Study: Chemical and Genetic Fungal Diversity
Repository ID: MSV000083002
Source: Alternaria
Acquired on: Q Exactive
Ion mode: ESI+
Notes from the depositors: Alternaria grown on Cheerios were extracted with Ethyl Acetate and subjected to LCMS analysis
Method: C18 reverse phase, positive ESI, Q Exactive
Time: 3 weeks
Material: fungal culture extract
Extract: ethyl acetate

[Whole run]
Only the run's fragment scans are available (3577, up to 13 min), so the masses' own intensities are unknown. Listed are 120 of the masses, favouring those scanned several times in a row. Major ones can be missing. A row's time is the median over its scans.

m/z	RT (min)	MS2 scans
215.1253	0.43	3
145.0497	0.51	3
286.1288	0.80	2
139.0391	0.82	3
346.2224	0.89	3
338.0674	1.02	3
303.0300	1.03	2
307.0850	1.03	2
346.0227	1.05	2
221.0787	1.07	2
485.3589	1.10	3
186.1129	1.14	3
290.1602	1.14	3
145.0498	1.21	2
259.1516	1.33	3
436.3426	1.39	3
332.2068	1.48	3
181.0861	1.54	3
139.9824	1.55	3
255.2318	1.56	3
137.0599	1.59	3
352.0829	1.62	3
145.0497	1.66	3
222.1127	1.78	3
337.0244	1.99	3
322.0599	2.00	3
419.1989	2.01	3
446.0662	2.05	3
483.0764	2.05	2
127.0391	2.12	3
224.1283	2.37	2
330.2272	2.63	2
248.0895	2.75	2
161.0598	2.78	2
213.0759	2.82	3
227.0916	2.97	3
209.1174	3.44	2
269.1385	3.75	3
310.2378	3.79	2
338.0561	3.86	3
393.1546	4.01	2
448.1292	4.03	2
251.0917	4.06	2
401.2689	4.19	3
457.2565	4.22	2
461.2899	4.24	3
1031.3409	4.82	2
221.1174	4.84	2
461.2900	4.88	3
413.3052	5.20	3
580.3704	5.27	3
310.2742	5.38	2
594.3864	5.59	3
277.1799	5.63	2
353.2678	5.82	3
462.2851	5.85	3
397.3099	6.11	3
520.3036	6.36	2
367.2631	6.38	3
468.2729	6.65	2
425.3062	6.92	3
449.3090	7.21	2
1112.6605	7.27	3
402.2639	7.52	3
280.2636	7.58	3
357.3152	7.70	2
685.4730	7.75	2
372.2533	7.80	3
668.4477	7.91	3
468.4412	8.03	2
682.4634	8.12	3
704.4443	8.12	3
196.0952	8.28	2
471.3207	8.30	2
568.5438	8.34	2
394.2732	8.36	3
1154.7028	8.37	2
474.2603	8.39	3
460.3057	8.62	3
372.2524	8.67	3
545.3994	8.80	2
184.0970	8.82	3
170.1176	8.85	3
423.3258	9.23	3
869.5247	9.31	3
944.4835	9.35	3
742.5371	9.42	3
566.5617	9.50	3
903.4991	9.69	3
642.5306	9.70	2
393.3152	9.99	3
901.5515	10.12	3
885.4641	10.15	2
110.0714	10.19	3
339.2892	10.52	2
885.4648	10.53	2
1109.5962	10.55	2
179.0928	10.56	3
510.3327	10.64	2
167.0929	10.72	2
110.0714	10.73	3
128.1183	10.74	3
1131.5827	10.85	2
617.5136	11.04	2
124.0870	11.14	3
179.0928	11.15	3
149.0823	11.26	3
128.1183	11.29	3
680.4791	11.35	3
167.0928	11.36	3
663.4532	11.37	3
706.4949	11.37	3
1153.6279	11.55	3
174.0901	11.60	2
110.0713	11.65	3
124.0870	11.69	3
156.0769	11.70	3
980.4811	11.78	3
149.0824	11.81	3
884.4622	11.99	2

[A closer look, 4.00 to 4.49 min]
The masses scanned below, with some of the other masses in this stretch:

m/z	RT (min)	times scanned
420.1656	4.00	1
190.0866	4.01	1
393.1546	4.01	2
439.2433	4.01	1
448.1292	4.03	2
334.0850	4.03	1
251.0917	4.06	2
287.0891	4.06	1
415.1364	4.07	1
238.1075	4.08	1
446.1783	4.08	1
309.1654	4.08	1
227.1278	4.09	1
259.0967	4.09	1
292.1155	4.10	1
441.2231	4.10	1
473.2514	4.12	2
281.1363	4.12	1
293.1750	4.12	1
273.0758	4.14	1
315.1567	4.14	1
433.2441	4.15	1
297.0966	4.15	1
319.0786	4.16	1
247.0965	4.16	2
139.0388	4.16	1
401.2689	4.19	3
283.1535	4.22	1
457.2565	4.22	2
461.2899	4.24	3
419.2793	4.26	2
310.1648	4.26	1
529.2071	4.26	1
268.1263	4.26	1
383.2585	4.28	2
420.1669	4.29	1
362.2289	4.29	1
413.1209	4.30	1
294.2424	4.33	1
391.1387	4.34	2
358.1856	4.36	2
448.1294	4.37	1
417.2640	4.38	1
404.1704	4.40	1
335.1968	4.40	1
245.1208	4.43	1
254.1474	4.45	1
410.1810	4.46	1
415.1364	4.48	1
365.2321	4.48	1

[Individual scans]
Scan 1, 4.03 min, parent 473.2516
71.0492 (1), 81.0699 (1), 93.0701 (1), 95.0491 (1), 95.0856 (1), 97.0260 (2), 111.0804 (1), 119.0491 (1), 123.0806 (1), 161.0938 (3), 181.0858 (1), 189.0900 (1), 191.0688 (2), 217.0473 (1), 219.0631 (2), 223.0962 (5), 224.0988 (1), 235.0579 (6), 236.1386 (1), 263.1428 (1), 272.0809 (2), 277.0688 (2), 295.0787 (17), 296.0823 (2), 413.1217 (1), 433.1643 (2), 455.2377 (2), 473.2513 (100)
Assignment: Ion C25H38NaO7+, likely [M+Na]+ of C25H38O7; structure open. This scan alone may not settle the call. Estimated probability 0.81.
Peak formulas, by exact mass:
- 473.2513 = C25H38NaO7+ (precursor)
- 295.0787 = C12H16NaO7+
- 277.0688 = C12H14NaO6+
- 235.0579 = C10H12NaO5+
- 223.0962 = C12H15O4+
- 219.0631 = C10H12NaO4+
- 217.0473 = C10H10NaO4+
- 191.0688 = C9H12NaO3+
- 181.0858 = C10H13O3+
- 161.0938 = C9H14NaO+
- 123.0806 = C8H11O+
- 119.0491 = C8H7O+
- 111.0804 = C7H11O+
- 97.0260 = C3H6NaO2+
- 95.0856 = C7H11+
- 95.0491 = C6H7O+
- 93.0701 = C7H9+
- 81.0699 = C6H9+
- 71.0492 = C4H7O+

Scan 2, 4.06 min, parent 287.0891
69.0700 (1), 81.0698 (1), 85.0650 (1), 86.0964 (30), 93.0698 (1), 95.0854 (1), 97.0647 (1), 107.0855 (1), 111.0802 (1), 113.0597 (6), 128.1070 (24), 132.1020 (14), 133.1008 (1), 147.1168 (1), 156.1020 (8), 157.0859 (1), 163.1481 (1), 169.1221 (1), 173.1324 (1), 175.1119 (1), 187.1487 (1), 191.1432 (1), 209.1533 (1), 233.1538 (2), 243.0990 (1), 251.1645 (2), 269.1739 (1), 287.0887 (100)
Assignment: Fragments with one fitting formula: 156.1020 C8H14NO2+, 132.1020 C6H14NO2+, 128.1070 C7H14NO+, 113.0597 C6H9O2+, 86.0964 C5H12N+.

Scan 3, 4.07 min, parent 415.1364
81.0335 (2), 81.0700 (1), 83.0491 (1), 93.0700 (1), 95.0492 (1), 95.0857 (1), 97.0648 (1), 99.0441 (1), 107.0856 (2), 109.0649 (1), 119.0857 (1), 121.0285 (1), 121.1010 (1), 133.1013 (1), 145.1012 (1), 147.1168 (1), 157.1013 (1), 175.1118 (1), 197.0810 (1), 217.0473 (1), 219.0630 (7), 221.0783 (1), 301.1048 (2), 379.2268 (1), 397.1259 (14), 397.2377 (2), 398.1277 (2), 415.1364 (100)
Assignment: Composition C20H24NaO8+; not identified further. Estimated probability 0.99.
Peak formulas, by exact mass:
- 415.1364 = C20H24NaO8+ (precursor)
- 397.1259 = C20H22NaO7+ (loss of H2O)
- 301.1048 = C15H18NaO5+
- 221.0783 = C10H14NaO4+
- 219.0630 = C10H12NaO4+
- 217.0473 = C10H10NaO4+
- 197.0810 = C10H13O4+
- 175.1118 = C12H15O+
- 157.1013 = C12H13+
- 147.1168 = C11H15+
- 145.1012 = C11H13+
- 133.1013 = C10H13+
- 121.1010 = C9H13+
- 121.0285 = C7H5O2+
- 119.0857 = C9H11+
- 109.0649 = C7H9O+
- 107.0856 = C8H11+
- 99.0441 = C5H7O2+
- 97.0648 = C6H9O+
- 95.0857 = C7H11+
- 95.0492 = C6H7O+
- 93.0700 = C7H9+
- 83.0491 = C5H7O+
- 81.0700 = C6H9+
- 81.0335 = C5H5O+

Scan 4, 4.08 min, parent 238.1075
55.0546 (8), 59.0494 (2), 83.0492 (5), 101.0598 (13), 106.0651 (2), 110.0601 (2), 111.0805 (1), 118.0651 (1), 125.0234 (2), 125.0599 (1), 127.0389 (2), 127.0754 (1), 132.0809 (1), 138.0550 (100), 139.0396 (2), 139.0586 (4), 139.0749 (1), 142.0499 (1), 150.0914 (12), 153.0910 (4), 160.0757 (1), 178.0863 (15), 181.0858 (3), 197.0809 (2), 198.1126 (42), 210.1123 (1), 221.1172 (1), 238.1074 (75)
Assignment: Ion C12H16NO4+, likely [M]+ of C12H16NO4; structure open. Estimated probability 0.79.
Peak formulas, by exact mass:
- 238.1074 = C12H16NO4+ (precursor)
- 178.0863 = C10H12NO2+ (loss of C2H4O2)
- 150.0914 = C9H12NO+ (loss of C3H4O3)
- 138.0550 = C7H8NO2+
- 101.0598 = C5H9O2+
- 83.0492 = C5H7O+
- 55.0546 = C4H7+
Chance of each structure for C12H16NO4 [M]+:
- 0.12 COC(=O)c1ccc[n+](CCCCC(=O)O)c1 (in silico)
- 0.88 something else

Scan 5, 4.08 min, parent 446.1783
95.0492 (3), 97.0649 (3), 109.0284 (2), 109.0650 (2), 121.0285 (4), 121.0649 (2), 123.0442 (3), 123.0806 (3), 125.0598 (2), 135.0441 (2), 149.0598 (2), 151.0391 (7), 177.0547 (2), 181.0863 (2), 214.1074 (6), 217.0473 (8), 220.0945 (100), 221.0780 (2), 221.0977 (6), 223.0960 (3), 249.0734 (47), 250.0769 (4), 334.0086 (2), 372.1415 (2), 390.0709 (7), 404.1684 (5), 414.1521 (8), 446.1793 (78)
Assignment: Tentative formulas, best first: C21H29NNaO8+, score 0.13.

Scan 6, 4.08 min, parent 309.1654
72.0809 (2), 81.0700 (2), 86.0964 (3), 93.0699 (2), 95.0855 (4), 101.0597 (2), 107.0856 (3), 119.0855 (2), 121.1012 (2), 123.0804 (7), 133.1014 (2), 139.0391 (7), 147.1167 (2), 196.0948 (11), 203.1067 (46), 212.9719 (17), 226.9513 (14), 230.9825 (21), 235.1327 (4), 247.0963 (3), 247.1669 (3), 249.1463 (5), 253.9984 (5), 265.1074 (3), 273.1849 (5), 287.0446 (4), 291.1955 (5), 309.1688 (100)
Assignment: Fragments with one fitting formula: 133.1014 C10H13+, 123.0804 C8H11O+, 107.0856 C8H11+, 95.0855 C7H11+, 86.0964 C5H12N+, 81.0700 C6H9+.

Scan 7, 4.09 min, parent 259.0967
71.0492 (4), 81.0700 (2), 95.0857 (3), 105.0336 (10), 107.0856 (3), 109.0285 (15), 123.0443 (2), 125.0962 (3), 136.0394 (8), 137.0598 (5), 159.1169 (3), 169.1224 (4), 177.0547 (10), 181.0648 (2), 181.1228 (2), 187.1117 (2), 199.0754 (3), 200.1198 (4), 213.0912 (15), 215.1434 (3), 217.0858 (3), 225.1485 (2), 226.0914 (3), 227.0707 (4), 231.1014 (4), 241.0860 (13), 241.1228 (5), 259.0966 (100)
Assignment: Composition C15H15O4+; not identified further. This scan alone may not settle the call. Estimated probability 0.96.
Peak formulas, by exact mass:
- 259.0966 = C15H15O4+ (precursor)
- 241.0860 = C15H13O3+ (loss of H2O)
- 231.1014 = C14H15O3+ (loss of CO)
- 227.0707 = C14H11O3+ (loss of CH4O)
- 217.0858 = C13H13O3+ (loss of C2H2O)
- 213.0912 = C14H13O2+ (loss of CH2O2)
- 199.0754 = C13H11O2+ (loss of C2H4O2)
- 187.1117 = C13H15O+ (loss of C2O3)
- 181.0648 = C13H9O+ (loss of C2H6O3)
- 177.0547 = C10H9O3+ (loss of C5H6O)
- 159.1169 = C12H15+ (loss of C3O4)
- 137.0598 = C8H9O2+
- 123.0443 = C7H7O2+
- 109.0285 = C6H5O2+
- 107.0856 = C8H11+
- 105.0336 = C7H5O+
- 95.0857 = C7H11+
- 81.0700 = C6H9+
- 71.0492 = C4H7O+
Chance of each structure for C15H14O4 [M+H]+:
- 0.07 Isorhapontigenin, COc1cc(C=Cc2cc(O)cc(O)c2)ccc1O
- 0.07 Rhapontigenin, COc1ccc(C=Cc2cc(O)cc(O)c2)cc1O
- 0.04 COC1=CC(=O)CC12CCc1cccc(O)c1C2=O
- 0.82 something else

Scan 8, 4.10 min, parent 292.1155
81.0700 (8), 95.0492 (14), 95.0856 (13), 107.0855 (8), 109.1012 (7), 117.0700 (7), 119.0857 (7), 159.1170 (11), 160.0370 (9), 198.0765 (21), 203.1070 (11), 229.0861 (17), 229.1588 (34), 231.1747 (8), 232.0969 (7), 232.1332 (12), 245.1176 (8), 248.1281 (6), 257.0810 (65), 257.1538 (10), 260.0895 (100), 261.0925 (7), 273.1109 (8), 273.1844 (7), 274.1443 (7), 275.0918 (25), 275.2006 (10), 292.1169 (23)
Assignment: Ion C13H19NNaO5+, likely [M+Na]+ of C13H19NO5; structure open.

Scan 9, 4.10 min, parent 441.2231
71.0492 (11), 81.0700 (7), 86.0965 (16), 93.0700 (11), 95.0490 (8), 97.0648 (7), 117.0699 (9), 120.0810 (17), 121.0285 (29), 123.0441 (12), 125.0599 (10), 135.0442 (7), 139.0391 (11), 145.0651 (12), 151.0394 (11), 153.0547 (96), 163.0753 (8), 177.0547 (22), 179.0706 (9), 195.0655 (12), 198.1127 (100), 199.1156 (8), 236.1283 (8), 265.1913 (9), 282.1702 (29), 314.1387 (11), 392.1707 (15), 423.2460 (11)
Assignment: Tentative formulas, best first: C21H33N2O8+, score 0.57. Assuming C21H33N2O8+: assigned product ions: 392.1707 C20H26NO7+, 314.1387 C18H20NO4+, 282.1702 C15H24NO4+, 265.1913 C15H25N2O2+, 236.1283 C13H18NO3+, 198.1127 C10H16NO3+, 195.0655 C10H11O4+, 179.0706 C10H11O3+, 177.0547 C10H9O3+, 163.0753 C10H11O2+, 153.0547 C8H9O3+, 151.0394 C8H7O3+, 145.0651 C10H9O+, 139.0391 C7H7O3+, 135.0442 C8H7O2+, 125.0599 C7H9O2+, 123.0441 C7H7O2+, 121.0285 C7H5O2+, 120.0810 C8H10N+, 117.0699 C9H9+, 97.0648 C6H9O+, 95.0490 C6H7O+, 93.0700 C7H9+, 86.0965 C5H12N+, 81.0700 C6H9+, 71.0492 C4H7O+.

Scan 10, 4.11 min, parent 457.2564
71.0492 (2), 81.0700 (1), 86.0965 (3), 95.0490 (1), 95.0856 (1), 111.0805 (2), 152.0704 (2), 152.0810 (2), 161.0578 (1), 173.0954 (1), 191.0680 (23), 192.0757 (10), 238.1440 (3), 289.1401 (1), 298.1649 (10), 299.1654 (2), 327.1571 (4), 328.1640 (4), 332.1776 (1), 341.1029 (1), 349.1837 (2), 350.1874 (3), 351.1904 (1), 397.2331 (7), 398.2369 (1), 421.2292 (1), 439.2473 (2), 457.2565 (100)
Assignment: Fragments with one fitting formula: 152.0704 C8H10NO2+, 111.0805 C7H11O+, 95.0856 C7H11+, 86.0965 C5H12N+, 81.0700 C6H9+, 71.0492 C4H7O+.

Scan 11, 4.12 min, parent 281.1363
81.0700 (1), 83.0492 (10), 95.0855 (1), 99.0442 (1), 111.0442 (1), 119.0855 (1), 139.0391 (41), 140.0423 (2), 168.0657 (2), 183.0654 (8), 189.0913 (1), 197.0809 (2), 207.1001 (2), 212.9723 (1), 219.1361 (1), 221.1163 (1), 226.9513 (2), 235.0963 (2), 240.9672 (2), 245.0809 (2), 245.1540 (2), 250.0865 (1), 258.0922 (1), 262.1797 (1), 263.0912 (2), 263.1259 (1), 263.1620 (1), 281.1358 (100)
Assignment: Ion formula probably C13H22NaO5+. This ion alone may not settle the call. Estimated probability 0.71.
Peak formulas, by exact mass:
- 281.1358 = C13H22NaO5+ (precursor)
- 207.1001 = C10H16NaO3+ (loss of C3H6O2)
- 197.0809 = C10H13O4+
- 183.0654 = C9H11O4+
- 139.0391 = C7H7O3+
- 83.0492 = C5H7O+

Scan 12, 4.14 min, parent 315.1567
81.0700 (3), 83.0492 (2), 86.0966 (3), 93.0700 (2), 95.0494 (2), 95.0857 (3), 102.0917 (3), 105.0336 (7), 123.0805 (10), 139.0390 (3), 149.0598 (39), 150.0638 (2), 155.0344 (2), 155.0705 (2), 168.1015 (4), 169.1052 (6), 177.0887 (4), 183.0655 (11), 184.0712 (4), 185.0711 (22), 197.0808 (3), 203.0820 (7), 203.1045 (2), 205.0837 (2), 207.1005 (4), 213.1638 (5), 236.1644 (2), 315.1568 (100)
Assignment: Ion formula probably C17H24NaO4+. This ion alone may not settle the call. Estimated probability 0.66.
Peak formulas, by exact mass:
- 315.1568 = C17H24NaO4+ (precursor)
- 213.1638 = C16H21+
- 203.1045 = C11H16NaO2+
- 197.0808 = C10H13O4+
- 183.0655 = C9H11O4+
- 177.0887 = C9H14NaO2+
- 155.0705 = C8H11O3+
- 155.0344 = C7H7O4+
- 149.0598 = C9H9O2+
- 139.0390 = C7H7O3+
- 123.0805 = C8H11O+
- 105.0336 = C7H5O+
- 95.0857 = C7H11+
- 95.0494 = C6H7O+
- 93.0700 = C7H9+
- 83.0492 = C5H7O+
- 81.0700 = C6H9+

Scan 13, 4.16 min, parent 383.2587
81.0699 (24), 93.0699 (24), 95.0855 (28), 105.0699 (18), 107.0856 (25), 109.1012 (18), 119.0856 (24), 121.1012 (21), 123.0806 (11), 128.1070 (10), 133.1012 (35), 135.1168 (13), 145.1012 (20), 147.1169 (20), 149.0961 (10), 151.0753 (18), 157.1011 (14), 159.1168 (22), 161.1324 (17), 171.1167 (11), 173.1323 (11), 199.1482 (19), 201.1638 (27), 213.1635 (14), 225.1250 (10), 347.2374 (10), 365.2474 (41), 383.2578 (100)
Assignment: Precursor loses H2O to 365.2474, 2 H2O to 347.2374. Fragments with one fitting formula: 173.1323 C13H17+, 171.1167 C13H15+, 161.1324 C12H17+, 159.1168 C12H15+, 157.1011 C12H13+, 149.0961 C10H13O+, 147.1169 C11H15+, 145.1012 C11H13+, 135.1168 C10H15+, 133.1012 C10H13+, 128.1070 C7H14NO+, 123.0806 C8H11O+, 121.1012 C9H13+, 119.0856 C9H11+, 109.1012 C8H13+, 107.0856 C8H11+, 105.0699 C8H9+, 95.0855 C7H11+, 93.0699 C7H9+, 81.0699 C6H9+.

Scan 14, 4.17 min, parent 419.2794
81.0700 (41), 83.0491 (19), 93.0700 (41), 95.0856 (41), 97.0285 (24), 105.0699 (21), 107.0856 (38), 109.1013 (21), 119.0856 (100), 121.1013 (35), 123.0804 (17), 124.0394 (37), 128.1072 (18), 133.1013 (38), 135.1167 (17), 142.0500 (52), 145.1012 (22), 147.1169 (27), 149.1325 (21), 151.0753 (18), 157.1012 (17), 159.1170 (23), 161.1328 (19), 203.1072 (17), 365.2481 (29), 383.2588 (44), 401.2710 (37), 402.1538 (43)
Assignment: Precursor loses 2 H2O to 383.2588, 3 H2O to 365.2481. Fragments with one fitting formula: 161.1328 C12H17+, 159.1170 C12H15+, 157.1012 C12H13+, 149.1325 C11H17+, 147.1169 C11H15+, 145.1012 C11H13+, 142.0500 C6H8NO3+, 135.1167 C10H15+, 133.1013 C10H13+, 128.1072 C7H14NO+, 124.0394 C6H6NO2+, 123.0804 C8H11O+, 121.1013 C9H13+, 119.0856 C9H11+, 109.1013 C8H13+, 107.0856 C8H11+, 105.0699 C8H9+, 97.0285 C5H5O2+, 95.0856 C7H11+, 93.0700 C7H9+, 83.0491 C5H7O+, 81.0700 C6H9+.

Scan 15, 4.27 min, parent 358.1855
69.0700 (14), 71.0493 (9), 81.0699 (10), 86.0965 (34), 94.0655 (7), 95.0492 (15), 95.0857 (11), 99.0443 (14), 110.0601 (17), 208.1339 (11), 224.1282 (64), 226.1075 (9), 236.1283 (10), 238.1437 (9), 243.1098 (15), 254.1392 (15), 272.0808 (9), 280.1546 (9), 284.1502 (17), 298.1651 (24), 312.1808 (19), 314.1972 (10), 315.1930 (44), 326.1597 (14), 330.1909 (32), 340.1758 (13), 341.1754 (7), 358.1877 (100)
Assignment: Composition C17H28NO7+; not identified further. Estimated probability 0.99.
Peak formulas, by exact mass:
- 358.1877 = C17H28NO7+ (precursor)
- 340.1758 = C17H26NO6+ (loss of H2O)
- 330.1909 = C16H28NO6+ (loss of CO)
- 326.1597 = C16H24NO6+ (loss of CH4O)
- 314.1972 = C16H28NO5+ (loss of CO2)
- 312.1808 = C16H26NO5+ (loss of CH2O2)
- 298.1651 = C15H24NO5+ (loss of C2H4O2)
- 284.1502 = C14H22NO5+ (loss of C3H6O2)
- 280.1546 = C15H22NO4+ (loss of C2H6O3)
- 254.1392 = C13H20NO4+
- 243.1098 = C11H17NO5+•
- 238.1437 = C13H20NO3+
- 236.1283 = C13H18NO3+
- 226.1075 = C11H16NO4+
- 224.1282 = C12H18NO3+
- 208.1339 = C12H18NO2+
- 110.0601 = C6H8NO+
- 99.0443 = C5H7O2+
- 95.0857 = C7H11+
- 95.0492 = C6H7O+
- 94.0655 = C6H8N+
- 86.0965 = C5H12N+
- 81.0699 = C6H9+
- 71.0493 = C4H7O+
- 69.0700 = C5H9+

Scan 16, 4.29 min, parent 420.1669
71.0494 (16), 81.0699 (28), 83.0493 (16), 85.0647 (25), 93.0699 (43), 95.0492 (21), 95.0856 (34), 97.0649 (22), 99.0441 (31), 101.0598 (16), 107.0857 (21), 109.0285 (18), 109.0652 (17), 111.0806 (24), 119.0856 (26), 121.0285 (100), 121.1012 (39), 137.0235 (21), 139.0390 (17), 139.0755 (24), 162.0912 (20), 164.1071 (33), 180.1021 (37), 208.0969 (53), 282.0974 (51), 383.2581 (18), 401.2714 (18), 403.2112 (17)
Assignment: Fragments with one fitting formula: 164.1071 C10H14NO+, 139.0390 C7H7O3+, 121.1012 C9H13+, 119.0856 C9H11+, 111.0806 C7H11O+, 109.0652 C7H9O+, 109.0285 C6H5O2+, 107.0857 C8H11+, 101.0598 C5H9O2+, 99.0441 C5H7O2+, 97.0649 C6H9O+, 95.0856 C7H11+, 95.0492 C6H7O+, 93.0699 C7H9+, 85.0647 C5H9O+, 83.0493 C5H7O+, 81.0699 C6H9+, 71.0494 C4H7O+. Tentative formulas, best first: C21H26NO8+, score 0.09.

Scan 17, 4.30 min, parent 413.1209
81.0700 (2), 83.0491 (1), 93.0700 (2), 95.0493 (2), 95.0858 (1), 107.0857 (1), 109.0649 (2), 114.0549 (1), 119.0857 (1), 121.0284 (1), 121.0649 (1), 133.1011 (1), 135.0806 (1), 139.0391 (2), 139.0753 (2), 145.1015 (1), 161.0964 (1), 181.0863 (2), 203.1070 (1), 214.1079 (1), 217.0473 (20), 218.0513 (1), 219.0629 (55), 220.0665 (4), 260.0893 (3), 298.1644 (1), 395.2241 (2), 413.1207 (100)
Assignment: Ion C20H22NaO8+, likely [M+Na]+ of C20H22O8; structure open. Estimated probability 0.94.
Peak formulas, by exact mass:
- 413.1207 = C20H22NaO8+ (precursor)
- 219.0629 = C10H12NaO4+
- 217.0473 = C10H10NaO4+

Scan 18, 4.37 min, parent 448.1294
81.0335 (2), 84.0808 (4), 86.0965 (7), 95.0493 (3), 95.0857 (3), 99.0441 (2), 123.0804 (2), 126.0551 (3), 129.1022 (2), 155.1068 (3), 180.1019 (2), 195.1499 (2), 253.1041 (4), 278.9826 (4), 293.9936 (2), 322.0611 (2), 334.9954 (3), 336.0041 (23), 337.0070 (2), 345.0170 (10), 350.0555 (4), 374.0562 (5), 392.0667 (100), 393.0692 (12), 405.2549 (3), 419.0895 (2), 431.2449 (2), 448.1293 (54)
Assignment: Reads as metal adduct ion. Estimated probability 0.50.

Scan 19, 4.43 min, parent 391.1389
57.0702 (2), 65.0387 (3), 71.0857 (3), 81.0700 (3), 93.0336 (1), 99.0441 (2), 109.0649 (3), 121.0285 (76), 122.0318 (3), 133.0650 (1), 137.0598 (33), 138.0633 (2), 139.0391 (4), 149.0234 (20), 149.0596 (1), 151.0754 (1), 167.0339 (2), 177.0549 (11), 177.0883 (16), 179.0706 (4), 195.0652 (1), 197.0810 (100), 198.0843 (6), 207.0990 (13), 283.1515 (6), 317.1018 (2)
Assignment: Elutes with scan 17, and the two masses fit one molecule, C20H22O8, as [M+Na]+ there and [M+H]+ here. That would make the ion C20H23O8+.
Peak formulas, by exact mass:
- 197.0810 = C10H13O4+
- 177.0549 = C10H9O3+
- 149.0234 = C8H5O3+
- 139.0391 = C7H7O3+
- 137.0598 = C8H9O2+
- 121.0285 = C7H5O2+

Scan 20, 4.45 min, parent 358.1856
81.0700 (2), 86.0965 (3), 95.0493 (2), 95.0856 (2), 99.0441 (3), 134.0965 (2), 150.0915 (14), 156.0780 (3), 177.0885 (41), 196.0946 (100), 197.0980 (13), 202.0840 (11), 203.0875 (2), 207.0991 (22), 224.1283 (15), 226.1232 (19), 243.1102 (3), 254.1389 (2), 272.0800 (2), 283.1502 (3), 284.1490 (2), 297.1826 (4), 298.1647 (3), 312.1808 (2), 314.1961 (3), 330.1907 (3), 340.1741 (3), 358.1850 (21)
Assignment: Ion formula probably C17H28NO7+. Estimated probability 0.59.
Peak formulas, by exact mass:
- 358.1850 = C17H28NO7+ (precursor)
- 226.1232 = C15H16NO+
- 224.1283 = C12H18NO3+
- 150.0915 = C9H12NO+

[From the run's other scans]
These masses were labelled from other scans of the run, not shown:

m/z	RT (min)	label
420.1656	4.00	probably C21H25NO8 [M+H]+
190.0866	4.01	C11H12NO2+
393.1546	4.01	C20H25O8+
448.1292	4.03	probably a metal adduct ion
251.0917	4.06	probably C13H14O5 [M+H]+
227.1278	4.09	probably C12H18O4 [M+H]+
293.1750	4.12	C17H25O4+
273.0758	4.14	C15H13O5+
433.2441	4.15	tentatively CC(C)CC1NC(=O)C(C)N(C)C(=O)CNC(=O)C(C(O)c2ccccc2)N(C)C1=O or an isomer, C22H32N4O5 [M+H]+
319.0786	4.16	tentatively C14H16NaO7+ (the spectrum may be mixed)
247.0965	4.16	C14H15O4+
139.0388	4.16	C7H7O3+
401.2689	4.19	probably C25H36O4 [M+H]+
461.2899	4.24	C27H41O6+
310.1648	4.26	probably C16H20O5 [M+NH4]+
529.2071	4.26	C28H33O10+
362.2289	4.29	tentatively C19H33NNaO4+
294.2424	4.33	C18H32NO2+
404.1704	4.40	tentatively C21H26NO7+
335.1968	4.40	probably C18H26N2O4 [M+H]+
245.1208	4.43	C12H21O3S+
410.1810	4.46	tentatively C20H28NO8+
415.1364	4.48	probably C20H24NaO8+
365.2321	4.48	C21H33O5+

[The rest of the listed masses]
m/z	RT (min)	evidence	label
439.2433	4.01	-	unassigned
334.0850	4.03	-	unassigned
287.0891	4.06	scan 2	unassigned
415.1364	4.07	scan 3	C20H24NaO8+
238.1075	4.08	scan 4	probably C12H16NO4 [M]+
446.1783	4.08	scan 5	unassigned
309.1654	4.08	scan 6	unassigned
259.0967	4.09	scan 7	probably C15H15O4+
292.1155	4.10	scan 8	probably C13H19NO5 [M+Na]+
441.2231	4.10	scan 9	unassigned
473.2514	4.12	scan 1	probably C25H38O7 [M+Na]+
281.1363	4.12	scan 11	tentatively C13H22NaO5+
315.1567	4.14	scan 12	tentatively C17H24NaO4+
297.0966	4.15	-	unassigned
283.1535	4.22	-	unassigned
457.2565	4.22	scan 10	unassigned
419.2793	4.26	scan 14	unassigned
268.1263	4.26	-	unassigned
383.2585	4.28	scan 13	unassigned
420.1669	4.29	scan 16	unassigned
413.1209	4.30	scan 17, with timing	probably [M+Na]+ of the molecule that gives 391.1387 (C20H22O8)
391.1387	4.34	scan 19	probably C20H22O8 [M+H]+
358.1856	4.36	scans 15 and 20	C17H28NO7+
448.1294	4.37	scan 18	probably a metal adduct ion
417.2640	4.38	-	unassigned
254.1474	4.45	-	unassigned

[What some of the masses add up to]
- At 4.34 min, 2 masses probably come from one molecule, C20H22O8: 391.1387 [M+H]+ and 413.1209 [M+Na]+.